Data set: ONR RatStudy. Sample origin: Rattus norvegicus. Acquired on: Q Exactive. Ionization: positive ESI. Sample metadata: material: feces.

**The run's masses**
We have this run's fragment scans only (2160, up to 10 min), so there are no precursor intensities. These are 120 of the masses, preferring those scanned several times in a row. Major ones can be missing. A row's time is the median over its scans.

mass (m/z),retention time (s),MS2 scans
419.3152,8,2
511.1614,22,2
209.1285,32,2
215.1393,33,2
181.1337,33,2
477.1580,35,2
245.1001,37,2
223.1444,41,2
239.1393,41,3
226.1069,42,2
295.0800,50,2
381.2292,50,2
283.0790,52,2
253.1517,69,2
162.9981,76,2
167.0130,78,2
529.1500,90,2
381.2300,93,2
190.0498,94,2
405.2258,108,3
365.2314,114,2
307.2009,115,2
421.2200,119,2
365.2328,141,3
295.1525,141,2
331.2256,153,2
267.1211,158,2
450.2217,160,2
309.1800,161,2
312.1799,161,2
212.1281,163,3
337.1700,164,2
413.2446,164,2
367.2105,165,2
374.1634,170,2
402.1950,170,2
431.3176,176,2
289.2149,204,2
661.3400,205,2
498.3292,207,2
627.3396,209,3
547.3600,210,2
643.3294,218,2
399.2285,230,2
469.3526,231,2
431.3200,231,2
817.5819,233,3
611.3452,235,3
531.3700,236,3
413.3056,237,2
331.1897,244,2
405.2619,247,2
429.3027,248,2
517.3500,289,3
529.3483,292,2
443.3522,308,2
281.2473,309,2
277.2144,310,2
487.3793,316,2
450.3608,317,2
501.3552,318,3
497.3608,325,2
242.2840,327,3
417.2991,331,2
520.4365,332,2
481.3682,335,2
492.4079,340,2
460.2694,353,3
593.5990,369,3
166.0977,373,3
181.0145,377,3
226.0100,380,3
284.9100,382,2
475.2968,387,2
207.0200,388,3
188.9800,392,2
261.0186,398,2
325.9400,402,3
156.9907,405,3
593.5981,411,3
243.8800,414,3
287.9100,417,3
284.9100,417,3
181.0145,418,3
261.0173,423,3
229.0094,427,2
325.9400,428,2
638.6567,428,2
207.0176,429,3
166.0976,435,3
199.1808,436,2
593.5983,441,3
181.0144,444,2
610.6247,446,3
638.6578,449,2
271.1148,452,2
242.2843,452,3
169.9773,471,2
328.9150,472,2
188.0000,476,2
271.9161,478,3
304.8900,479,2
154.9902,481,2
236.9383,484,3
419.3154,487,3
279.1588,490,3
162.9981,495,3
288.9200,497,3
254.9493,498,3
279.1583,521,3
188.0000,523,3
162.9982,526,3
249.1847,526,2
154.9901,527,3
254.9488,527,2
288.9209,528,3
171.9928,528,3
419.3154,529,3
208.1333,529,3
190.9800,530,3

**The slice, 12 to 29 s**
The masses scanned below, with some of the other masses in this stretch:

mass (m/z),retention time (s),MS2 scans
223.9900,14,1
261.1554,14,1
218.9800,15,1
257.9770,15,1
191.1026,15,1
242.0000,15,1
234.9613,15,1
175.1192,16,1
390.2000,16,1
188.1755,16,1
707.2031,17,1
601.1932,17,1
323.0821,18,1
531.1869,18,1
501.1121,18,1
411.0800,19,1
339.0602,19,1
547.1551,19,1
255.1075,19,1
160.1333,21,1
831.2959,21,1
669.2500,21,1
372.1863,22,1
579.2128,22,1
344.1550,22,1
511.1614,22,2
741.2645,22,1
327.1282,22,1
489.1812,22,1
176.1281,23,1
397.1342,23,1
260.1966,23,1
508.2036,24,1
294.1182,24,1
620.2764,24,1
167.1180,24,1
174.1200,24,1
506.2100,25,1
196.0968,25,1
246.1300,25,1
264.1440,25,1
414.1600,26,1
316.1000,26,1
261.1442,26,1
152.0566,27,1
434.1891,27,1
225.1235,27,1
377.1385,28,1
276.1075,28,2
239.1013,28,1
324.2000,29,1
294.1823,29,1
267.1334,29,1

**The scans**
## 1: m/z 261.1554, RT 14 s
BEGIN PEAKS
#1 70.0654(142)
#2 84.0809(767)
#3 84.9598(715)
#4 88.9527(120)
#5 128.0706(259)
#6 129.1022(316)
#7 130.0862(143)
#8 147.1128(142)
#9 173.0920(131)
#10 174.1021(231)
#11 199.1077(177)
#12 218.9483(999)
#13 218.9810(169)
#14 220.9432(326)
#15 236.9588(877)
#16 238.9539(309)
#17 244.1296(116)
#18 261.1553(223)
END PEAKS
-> Ion formula C10H21N4O4+; adduct and structure open. A better scan would help confirm this. Much of the strong signal is not assigned to this ion.

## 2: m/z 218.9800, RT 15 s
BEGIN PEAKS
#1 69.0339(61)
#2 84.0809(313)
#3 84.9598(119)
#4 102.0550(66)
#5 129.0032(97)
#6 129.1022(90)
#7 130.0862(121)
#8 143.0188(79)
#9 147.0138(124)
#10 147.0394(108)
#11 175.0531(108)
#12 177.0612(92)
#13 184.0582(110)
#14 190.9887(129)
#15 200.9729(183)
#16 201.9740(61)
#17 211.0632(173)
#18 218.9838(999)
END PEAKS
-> Reads as inorganic or metal-containing ion. A better scan would help confirm this. Confidence 0.78.

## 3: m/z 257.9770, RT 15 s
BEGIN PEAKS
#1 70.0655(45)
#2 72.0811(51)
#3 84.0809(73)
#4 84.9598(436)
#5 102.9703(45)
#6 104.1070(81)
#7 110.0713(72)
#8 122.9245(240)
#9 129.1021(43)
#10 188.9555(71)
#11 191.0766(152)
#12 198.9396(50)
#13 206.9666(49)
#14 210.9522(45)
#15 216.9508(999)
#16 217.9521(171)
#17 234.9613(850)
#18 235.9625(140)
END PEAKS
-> Reads as inorganic or metal-containing ion. Confidence 0.80.

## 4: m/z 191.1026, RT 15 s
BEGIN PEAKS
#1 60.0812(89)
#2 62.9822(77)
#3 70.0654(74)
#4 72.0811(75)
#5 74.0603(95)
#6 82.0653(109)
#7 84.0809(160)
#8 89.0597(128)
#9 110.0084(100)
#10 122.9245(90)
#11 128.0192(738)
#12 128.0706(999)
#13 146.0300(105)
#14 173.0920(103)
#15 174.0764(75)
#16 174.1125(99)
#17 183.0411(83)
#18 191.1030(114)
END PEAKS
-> Ion C7H15N2O4+, likely [M+H]+ of C7H14N2O4; structure open. Confidence 0.96. Class: Carboxylic acids and derivatives.
Peaks:
60.0812 C3H10N+
70.0654 C4H8N+
72.0811 C4H10N+
74.0603 C3H8NO+
82.0653 C5H8N+
84.0809 C5H10N+
89.0597 C4H9O2+
128.0706 C6H10NO2+ (CH5NO2 lost)
173.0920 C7H13N2O3+ (H2O lost)
174.0764 C7H12NO4+ (NH3 lost)
191.1030 C7H15N2O4+ precursor
Chance of each structure for C7H14N2O4 [M+H]+:
34% 2,6-diaminopimelic acid, NC(CCCC(N)C(=O)O)C(=O)O
3% 2,5-diamino-3-methylhexanedioic acid, CC(CC(N)C(=O)O)C(N)C(=O)O
63% none of these

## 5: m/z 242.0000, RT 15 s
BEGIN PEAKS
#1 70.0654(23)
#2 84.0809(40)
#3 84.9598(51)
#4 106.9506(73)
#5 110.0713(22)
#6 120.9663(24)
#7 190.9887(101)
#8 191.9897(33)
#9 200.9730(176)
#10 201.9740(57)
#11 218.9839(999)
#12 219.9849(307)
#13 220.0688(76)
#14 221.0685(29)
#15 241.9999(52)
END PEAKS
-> Reads as inorganic or metal-containing ion. Confidence 0.80.

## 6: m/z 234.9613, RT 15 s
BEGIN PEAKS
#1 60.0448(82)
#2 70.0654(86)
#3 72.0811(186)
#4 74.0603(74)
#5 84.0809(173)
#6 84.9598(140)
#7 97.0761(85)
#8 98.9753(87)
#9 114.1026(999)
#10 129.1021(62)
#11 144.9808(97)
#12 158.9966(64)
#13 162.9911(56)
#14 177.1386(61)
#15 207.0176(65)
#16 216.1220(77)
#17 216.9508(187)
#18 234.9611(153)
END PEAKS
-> Probably not a sample metabolite as such: calcium adduct ion, CaC8H5NO3S+. Confidence 0.56.

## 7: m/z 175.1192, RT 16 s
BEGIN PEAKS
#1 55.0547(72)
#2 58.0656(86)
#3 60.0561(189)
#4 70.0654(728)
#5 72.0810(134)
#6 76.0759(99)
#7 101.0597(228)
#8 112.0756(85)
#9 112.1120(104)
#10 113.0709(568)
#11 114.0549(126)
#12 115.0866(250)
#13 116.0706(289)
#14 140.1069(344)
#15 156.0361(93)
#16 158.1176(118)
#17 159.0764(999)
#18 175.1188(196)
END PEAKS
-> Ion C6H15N4O2+, likely [M+H]+ of C6H14N4O2; structure open. Confidence 0.83.
Peaks:
55.0547 C4H7+
58.0656 C3H8N+
70.0654 C4H8N+
72.0810 C4H10N+
76.0759 C3H10NO+ (C3H5N3O lost)
113.0709 C5H9N2O+ (CH6N2O lost)
114.0549 C5H8NO2+ (CH7N3 lost)
115.0866 C5H11N2O+ (CH4N2O lost)
116.0706 C5H10NO2+ (CH5N3 lost)
175.1188 C6H15N4O2+ precursor
Chance of each structure for C6H14N4O2 [M+H]+:
36% Arginine, NC(N)=NCCCC(N)C(=O)O
64% none of these

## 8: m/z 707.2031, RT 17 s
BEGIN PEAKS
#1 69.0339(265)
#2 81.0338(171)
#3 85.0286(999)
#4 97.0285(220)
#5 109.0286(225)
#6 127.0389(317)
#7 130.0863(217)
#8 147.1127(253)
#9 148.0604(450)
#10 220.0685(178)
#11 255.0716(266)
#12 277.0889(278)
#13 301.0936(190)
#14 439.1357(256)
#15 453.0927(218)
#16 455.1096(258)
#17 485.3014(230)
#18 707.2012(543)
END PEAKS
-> Low-mass fragments fit 147.1127 C6H15N2O2+, 85.0286 C4H5O2+, 81.0338 C5H5O+, 69.0339 C4H5O+.

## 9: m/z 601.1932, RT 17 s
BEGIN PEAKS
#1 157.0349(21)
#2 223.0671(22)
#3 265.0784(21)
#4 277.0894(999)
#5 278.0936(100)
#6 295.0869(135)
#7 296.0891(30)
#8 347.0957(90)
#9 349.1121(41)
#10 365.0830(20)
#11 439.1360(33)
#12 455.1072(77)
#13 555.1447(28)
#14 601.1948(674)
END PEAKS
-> Ion C21H38NaO18+, likely [M+Na]+ of C21H38O18; structure open. Confidence 0.82. Class: Glycerolipids.
Peaks:
277.0894 C9H18NaO8+
347.0957 C12H20NaO10+
601.1948 C21H38NaO18+ precursor

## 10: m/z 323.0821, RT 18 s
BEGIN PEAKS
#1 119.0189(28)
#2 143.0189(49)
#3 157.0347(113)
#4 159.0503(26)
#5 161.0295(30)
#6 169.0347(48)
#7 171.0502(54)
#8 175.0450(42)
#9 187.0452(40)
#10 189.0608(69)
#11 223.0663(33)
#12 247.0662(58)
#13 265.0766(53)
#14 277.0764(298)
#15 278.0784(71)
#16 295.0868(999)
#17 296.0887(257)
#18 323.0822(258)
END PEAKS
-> Mass differences fit CO to 295.0868, CH2O2 to 277.0764. Candidate ion formulas, none certain: C9H15N4O9+, score 0.13.

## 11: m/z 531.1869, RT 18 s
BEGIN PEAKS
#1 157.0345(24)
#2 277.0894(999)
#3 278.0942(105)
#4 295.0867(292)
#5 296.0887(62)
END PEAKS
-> Ion C18H36NaO16+, likely [2M+Na]+ of C9H18O8; structure open. This ion alone may not settle the call. Confidence 0.82.
Peaks:
277.0894 C9H18NaO8+

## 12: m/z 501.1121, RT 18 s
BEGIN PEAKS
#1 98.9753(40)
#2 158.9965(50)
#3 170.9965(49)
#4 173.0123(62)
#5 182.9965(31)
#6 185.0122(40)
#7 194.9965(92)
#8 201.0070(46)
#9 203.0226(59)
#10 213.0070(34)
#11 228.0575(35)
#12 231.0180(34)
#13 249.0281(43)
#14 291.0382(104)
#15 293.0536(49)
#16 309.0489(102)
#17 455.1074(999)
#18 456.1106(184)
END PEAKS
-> Reads as metal adduct ion. Confidence 0.56.

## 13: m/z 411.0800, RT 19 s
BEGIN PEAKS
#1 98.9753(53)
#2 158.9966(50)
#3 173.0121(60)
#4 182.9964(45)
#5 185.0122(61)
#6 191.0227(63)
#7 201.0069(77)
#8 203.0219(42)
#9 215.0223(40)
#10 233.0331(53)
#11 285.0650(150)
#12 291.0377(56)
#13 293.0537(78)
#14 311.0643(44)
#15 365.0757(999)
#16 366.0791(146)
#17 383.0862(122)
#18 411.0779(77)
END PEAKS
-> Mass differences fit CO to 383.0862, CH2O2 to 365.0757. Candidate ion formulas, none certain: C14H20ClN2O10+, score 0.17.

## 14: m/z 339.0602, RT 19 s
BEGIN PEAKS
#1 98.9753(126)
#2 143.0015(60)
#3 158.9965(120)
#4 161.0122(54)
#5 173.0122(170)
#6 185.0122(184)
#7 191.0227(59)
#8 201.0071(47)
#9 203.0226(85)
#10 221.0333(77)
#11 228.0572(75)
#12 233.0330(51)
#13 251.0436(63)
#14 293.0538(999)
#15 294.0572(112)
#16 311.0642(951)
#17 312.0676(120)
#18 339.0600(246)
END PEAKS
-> Reads as metal adduct ion. Confidence 0.72.

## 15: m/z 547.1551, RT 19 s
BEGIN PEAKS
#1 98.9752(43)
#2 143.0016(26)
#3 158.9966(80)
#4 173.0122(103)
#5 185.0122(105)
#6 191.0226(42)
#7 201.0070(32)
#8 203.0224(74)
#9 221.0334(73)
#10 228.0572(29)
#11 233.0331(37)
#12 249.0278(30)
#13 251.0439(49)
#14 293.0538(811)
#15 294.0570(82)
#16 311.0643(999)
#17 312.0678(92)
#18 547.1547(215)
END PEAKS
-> Candidate ion formulas, none certain: C17H33N4O12P2+, score 0.16.

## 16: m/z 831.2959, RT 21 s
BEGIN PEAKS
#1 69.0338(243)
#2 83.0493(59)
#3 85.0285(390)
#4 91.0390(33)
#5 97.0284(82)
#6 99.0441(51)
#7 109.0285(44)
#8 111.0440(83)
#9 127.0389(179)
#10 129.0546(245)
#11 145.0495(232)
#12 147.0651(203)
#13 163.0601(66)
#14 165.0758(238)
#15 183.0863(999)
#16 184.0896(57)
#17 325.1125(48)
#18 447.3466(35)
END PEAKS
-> Ion C30H55O26+, likely [M+H]+ of C30H54O26; structure open. Confidence 0.74.
Peaks:
69.0338 C4H5O+
83.0493 C5H7O+
85.0285 C4H5O2+
97.0284 C5H5O2+
99.0441 C5H7O2+
109.0285 C6H5O2+
111.0440 C6H7O2+
127.0389 C6H7O3+
129.0546 C6H9O3+
145.0495 C6H9O4+
147.0651 C6H11O4+
163.0601 C6H11O5+
165.0758 C6H13O5+
183.0863 C6H15O6+
325.1125 C12H21O10+

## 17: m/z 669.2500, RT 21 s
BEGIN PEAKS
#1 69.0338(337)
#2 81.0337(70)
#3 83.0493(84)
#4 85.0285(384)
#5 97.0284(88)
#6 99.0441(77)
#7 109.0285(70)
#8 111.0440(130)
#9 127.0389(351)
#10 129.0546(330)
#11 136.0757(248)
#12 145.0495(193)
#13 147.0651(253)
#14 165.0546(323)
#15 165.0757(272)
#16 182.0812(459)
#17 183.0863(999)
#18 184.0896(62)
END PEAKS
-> Candidate ion formulas, none certain: C23H46N2O18P+, score 0.51; C22H45N4O17S+, score 0.45. If C23H46N2O18P+: assigned ions: 183.0863 C6H15O6+, 182.0812 C9H12NO3+, 165.0757 C6H13O5+, 165.0546 C9H9O3+, 147.0651 C6H11O4+, 145.0495 C6H9O4+, 136.0757 C8H10NO+, 129.0546 C6H9O3+, 127.0389 C6H7O3+, 111.0440 C6H7O2+, 109.0285 C6H5O2+, 99.0441 C5H7O2+, 97.0284 C5H5O2+, 85.0285 C4H5O2+, 83.0493 C5H7O+, 81.0337 C5H5O+, 69.0338 C4H5O+.

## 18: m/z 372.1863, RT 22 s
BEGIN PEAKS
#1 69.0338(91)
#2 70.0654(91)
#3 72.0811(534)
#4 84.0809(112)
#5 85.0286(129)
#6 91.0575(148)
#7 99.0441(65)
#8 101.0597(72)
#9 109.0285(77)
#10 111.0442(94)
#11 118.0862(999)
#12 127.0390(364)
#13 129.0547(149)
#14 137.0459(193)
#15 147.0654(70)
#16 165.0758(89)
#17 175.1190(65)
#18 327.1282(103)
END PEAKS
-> Mass differences fit C2H7N to 327.1282. Low-mass fragments fit 118.0862 C5H12NO2+, 85.0286 C4H5O2+, 84.0809 C5H10N+, 72.0811 C4H10N+, 70.0654 C4H8N+, 69.0338 C4H5O+.

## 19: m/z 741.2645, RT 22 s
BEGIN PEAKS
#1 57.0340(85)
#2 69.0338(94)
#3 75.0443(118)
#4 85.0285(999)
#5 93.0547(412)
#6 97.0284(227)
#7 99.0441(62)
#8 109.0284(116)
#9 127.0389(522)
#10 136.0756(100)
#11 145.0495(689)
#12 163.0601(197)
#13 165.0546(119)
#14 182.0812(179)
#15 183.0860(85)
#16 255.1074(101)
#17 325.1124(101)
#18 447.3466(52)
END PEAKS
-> C28H45N4O19+ fits the precursor's mass; [M+H]+ of C28H44N4O19. Structure not assigned.
Peaks:
57.0340 C3H5O+
69.0338 C4H5O+
75.0443 C3H7O2+
85.0285 C4H5O2+
93.0547 C3H9O3+
97.0284 C5H5O2+
99.0441 C5H7O2+
109.0284 C6H5O2+
127.0389 C6H7O3+
136.0756 C8H10NO+
145.0495 C6H9O4+
163.0601 C6H11O5+
165.0546 C9H9O3+
182.0812 C9H12NO3+

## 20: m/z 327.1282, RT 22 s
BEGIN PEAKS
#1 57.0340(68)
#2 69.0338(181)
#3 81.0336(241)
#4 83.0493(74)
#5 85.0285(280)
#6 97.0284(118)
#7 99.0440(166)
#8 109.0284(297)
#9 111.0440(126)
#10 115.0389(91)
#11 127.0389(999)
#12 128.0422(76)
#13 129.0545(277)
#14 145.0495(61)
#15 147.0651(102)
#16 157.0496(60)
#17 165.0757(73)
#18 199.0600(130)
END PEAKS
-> Ion formula C12H23O10+; adduct and structure open. Confidence 1.00. Class: Fatty Acyls.
Peaks:
57.0340 C3H5O+
69.0338 C4H5O+
81.0336 C5H5O+
83.0493 C5H7O+
85.0285 C4H5O2+
97.0284 C5H5O2+
99.0440 C5H7O2+
109.0284 C6H5O2+
111.0440 C6H7O2+
115.0389 C5H7O3+
127.0389 C6H7O3+
129.0545 C6H9O3+
145.0495 C6H9O4+
147.0651 C6H11O4+
157.0496 C7H9O4+
165.0757 C6H13O5+
199.0600 C9H11O5+
Chance of each structure for C12H24O11 [M+H-H2O]+:
28% maltitol, OCC(O)C(O)C(OC1OC(CO)C(O)C(O)C1O)C(O)CO
3% alpha-Galf-(1->2)-Gal-OH, OCC(O)C(O)C(O)C(CO)OC1OC(C(O)CO)C(O)C1O
69% none of these

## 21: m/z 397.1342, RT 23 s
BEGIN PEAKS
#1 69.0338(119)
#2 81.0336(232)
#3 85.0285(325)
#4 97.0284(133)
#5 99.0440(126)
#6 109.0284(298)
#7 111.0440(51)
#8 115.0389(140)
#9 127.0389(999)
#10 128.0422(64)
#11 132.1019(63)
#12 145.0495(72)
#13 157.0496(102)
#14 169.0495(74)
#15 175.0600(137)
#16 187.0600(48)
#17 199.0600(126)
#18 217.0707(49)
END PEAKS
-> Ion C15H25O12+, likely [M+H]+ of C15H24O12; structure open. Confidence 0.71.
Peaks:
69.0338 C4H5O+
81.0336 C5H5O+
85.0285 C4H5O2+
97.0284 C5H5O2+
99.0440 C5H7O2+
109.0284 C6H5O2+
111.0440 C6H7O2+
115.0389 C5H7O3+
127.0389 C6H7O3+
145.0495 C6H9O4+
157.0496 C7H9O4+
169.0495 C8H9O4+
175.0600 C7H11O5+
187.0600 C8H11O5+
199.0600 C9H11O5+
217.0707 C9H13O6+

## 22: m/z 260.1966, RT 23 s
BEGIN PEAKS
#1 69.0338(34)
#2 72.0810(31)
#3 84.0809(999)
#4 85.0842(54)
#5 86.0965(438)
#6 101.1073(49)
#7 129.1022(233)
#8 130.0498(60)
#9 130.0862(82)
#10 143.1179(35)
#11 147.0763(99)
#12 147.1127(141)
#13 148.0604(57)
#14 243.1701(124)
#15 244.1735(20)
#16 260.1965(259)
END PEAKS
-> H-Lys-Leu-OH, CC(C)CC(NC(=O)C(N)CCCCN)C(=O)O or a close isomer (C12H25N3O3, [M+H]+). Confidence 0.92. Class: Carboxylic acids and derivatives.
Peaks:
84.0809 C5H10N+
86.0965 C5H12N+
101.1073 C5H13N2+
129.1022 C6H13N2O+
130.0498 C5H8NO3+
130.0862 C6H12NO2+
147.0763 C5H11N2O3+
147.1127 C6H15N2O2+
243.1701 C12H23N2O3+ (NH3 lost)
260.1965 C12H26N3O3+ precursor
Chance of each structure for C12H25N3O3 [M+H]+:
46% H-Lys-Leu-OH, CC(C)CC(NC(=O)C(N)CCCCN)C(=O)O
4% Lysyl-Isoleucine, CCC(C)C(NC(=O)C(N)CCCCN)C(=O)O
50% none of these

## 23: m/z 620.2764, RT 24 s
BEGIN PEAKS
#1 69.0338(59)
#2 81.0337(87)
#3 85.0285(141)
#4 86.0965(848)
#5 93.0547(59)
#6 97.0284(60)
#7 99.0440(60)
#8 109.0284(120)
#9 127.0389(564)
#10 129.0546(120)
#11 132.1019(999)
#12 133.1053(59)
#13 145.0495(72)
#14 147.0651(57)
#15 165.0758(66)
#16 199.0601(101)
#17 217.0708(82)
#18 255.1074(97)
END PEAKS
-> Best ion formula, uncertain: C24H46NO17+. Confidence 0.74.
Peaks:
69.0338 C4H5O+
81.0337 C5H5O+
85.0285 C4H5O2+
86.0965 C5H12N+
93.0547 C3H9O3+
97.0284 C5H5O2+
99.0440 C5H7O2+
109.0284 C6H5O2+
127.0389 C6H7O3+
129.0546 C6H9O3+
132.1019 C6H14NO2+
145.0495 C6H9O4+
147.0651 C6H11O4+
165.0758 C6H13O5+
199.0601 C9H11O5+
217.0708 C9H13O6+
255.1074 C9H19O8+

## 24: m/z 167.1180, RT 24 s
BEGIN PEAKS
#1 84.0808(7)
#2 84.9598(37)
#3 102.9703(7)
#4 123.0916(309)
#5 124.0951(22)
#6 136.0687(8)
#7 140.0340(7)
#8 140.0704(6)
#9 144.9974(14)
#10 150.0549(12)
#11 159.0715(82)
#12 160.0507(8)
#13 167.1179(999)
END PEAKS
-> Best ion formula, uncertain: C9H15N2O+. Confidence 0.82.
Peaks:
123.0916 C7H11N2+ (C2H4O lost)
167.1179 C9H15N2O+ precursor

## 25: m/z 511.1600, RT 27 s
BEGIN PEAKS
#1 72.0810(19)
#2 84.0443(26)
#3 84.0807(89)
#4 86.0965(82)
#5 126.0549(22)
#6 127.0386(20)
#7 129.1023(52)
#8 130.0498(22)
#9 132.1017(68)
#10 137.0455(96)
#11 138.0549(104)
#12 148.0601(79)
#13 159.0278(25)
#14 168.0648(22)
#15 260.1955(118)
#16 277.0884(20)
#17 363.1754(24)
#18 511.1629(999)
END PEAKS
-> Low-mass fragments fit 130.0498 C5H8NO3+, 86.0965 C5H12N+, 84.0807 C5H10N+, 84.0443 C4H6NO+, 72.0810 C4H10N+.

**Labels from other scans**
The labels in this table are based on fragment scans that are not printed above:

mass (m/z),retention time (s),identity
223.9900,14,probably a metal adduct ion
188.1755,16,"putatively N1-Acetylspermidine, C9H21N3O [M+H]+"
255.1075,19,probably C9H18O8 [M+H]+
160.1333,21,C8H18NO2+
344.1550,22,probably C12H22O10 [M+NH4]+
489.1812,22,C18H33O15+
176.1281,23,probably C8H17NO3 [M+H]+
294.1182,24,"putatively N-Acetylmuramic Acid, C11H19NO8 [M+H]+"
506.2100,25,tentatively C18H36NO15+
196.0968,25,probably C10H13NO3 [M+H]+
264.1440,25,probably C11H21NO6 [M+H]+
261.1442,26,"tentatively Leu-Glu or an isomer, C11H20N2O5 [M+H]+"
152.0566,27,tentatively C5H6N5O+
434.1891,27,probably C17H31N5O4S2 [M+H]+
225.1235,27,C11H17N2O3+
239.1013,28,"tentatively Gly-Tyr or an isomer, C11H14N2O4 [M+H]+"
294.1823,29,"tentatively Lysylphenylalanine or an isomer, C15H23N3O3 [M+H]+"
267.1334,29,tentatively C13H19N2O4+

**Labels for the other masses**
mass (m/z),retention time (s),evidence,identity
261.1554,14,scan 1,probably C10H21N4O4+ (the spectrum may be mixed)
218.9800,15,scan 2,probably an inorganic or metal-containing ion
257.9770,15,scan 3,probably an inorganic or metal-containing ion
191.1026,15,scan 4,probably C7H14N2O4 [M+H]+
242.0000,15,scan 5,probably an inorganic or metal-containing ion
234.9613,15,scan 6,probably a calcium adduct ion
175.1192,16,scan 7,probably C6H14N4O2 [M+H]+
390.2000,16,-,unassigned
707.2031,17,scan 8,unassigned
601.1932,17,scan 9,probably C21H38O18 [M+Na]+
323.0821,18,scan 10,unassigned
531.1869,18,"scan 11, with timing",probably [2M+Na]+ of the molecule that gives 255.1075 (C9H18O8)
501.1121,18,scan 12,probably a metal adduct ion
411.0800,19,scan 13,unassigned
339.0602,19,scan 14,probably a metal adduct ion
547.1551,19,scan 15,unassigned
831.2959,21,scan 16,probably C30H54O26 [M+H]+
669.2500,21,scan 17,unassigned
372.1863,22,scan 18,unassigned
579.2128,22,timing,probably [M+H]+ of the molecule that gives 601.1932 (C21H38O18)
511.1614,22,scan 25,unassigned
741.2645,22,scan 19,probably C28H44N4O19 [M+H]+
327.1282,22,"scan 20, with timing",probably [M+H]+ of the molecule that gives 344.1550 (C12H22O10)
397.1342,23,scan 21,probably C15H24O12 [M+H]+
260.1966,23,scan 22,"H-Lys-Leu-OH or an isomer, C12H25N3O3 [M+H]+"
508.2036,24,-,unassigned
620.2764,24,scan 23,tentatively C24H46NO17+
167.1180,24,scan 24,tentatively C9H15N2O+
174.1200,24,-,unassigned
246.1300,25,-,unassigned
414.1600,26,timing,probably [M+NH4]+ of the molecule that gives 397.1342 (C15H24O12)
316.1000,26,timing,probably [M+Na]+ of the molecule that gives 294.1182 (putatively N-Acetylmuramic Acid)
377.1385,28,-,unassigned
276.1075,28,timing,probably [M+H-H2O]+ of the molecule that gives 294.1182 (putatively N-Acetylmuramic Acid)
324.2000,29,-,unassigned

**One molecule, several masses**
- At 17 s, 2 masses probably come from one molecule, C21H38O18: 601.1932 [M+Na]+ and 579.2128 [M+H]+.
- At 19 s, 2 masses probably come from one molecule, C9H18O8: 255.1075 [M+H]+ and 531.1869 [2M+Na]+.
- At 22 s, 2 masses probably come from one molecule, C12H22O10: 344.1550 [M+NH4]+ and 327.1282 [M+H]+.
- At 23 s, 2 masses probably come from one molecule, C15H24O12: 397.1342 [M+H]+ and 414.1600 [M+NH4]+.
- At 24 s, 3 masses probably come from one molecule, putatively N-Acetylmuramic Acid (C11H19NO8): 294.1182 [M+H]+, 316.1000 [M+Na]+ and 276.1075 [M+H-H2O]+.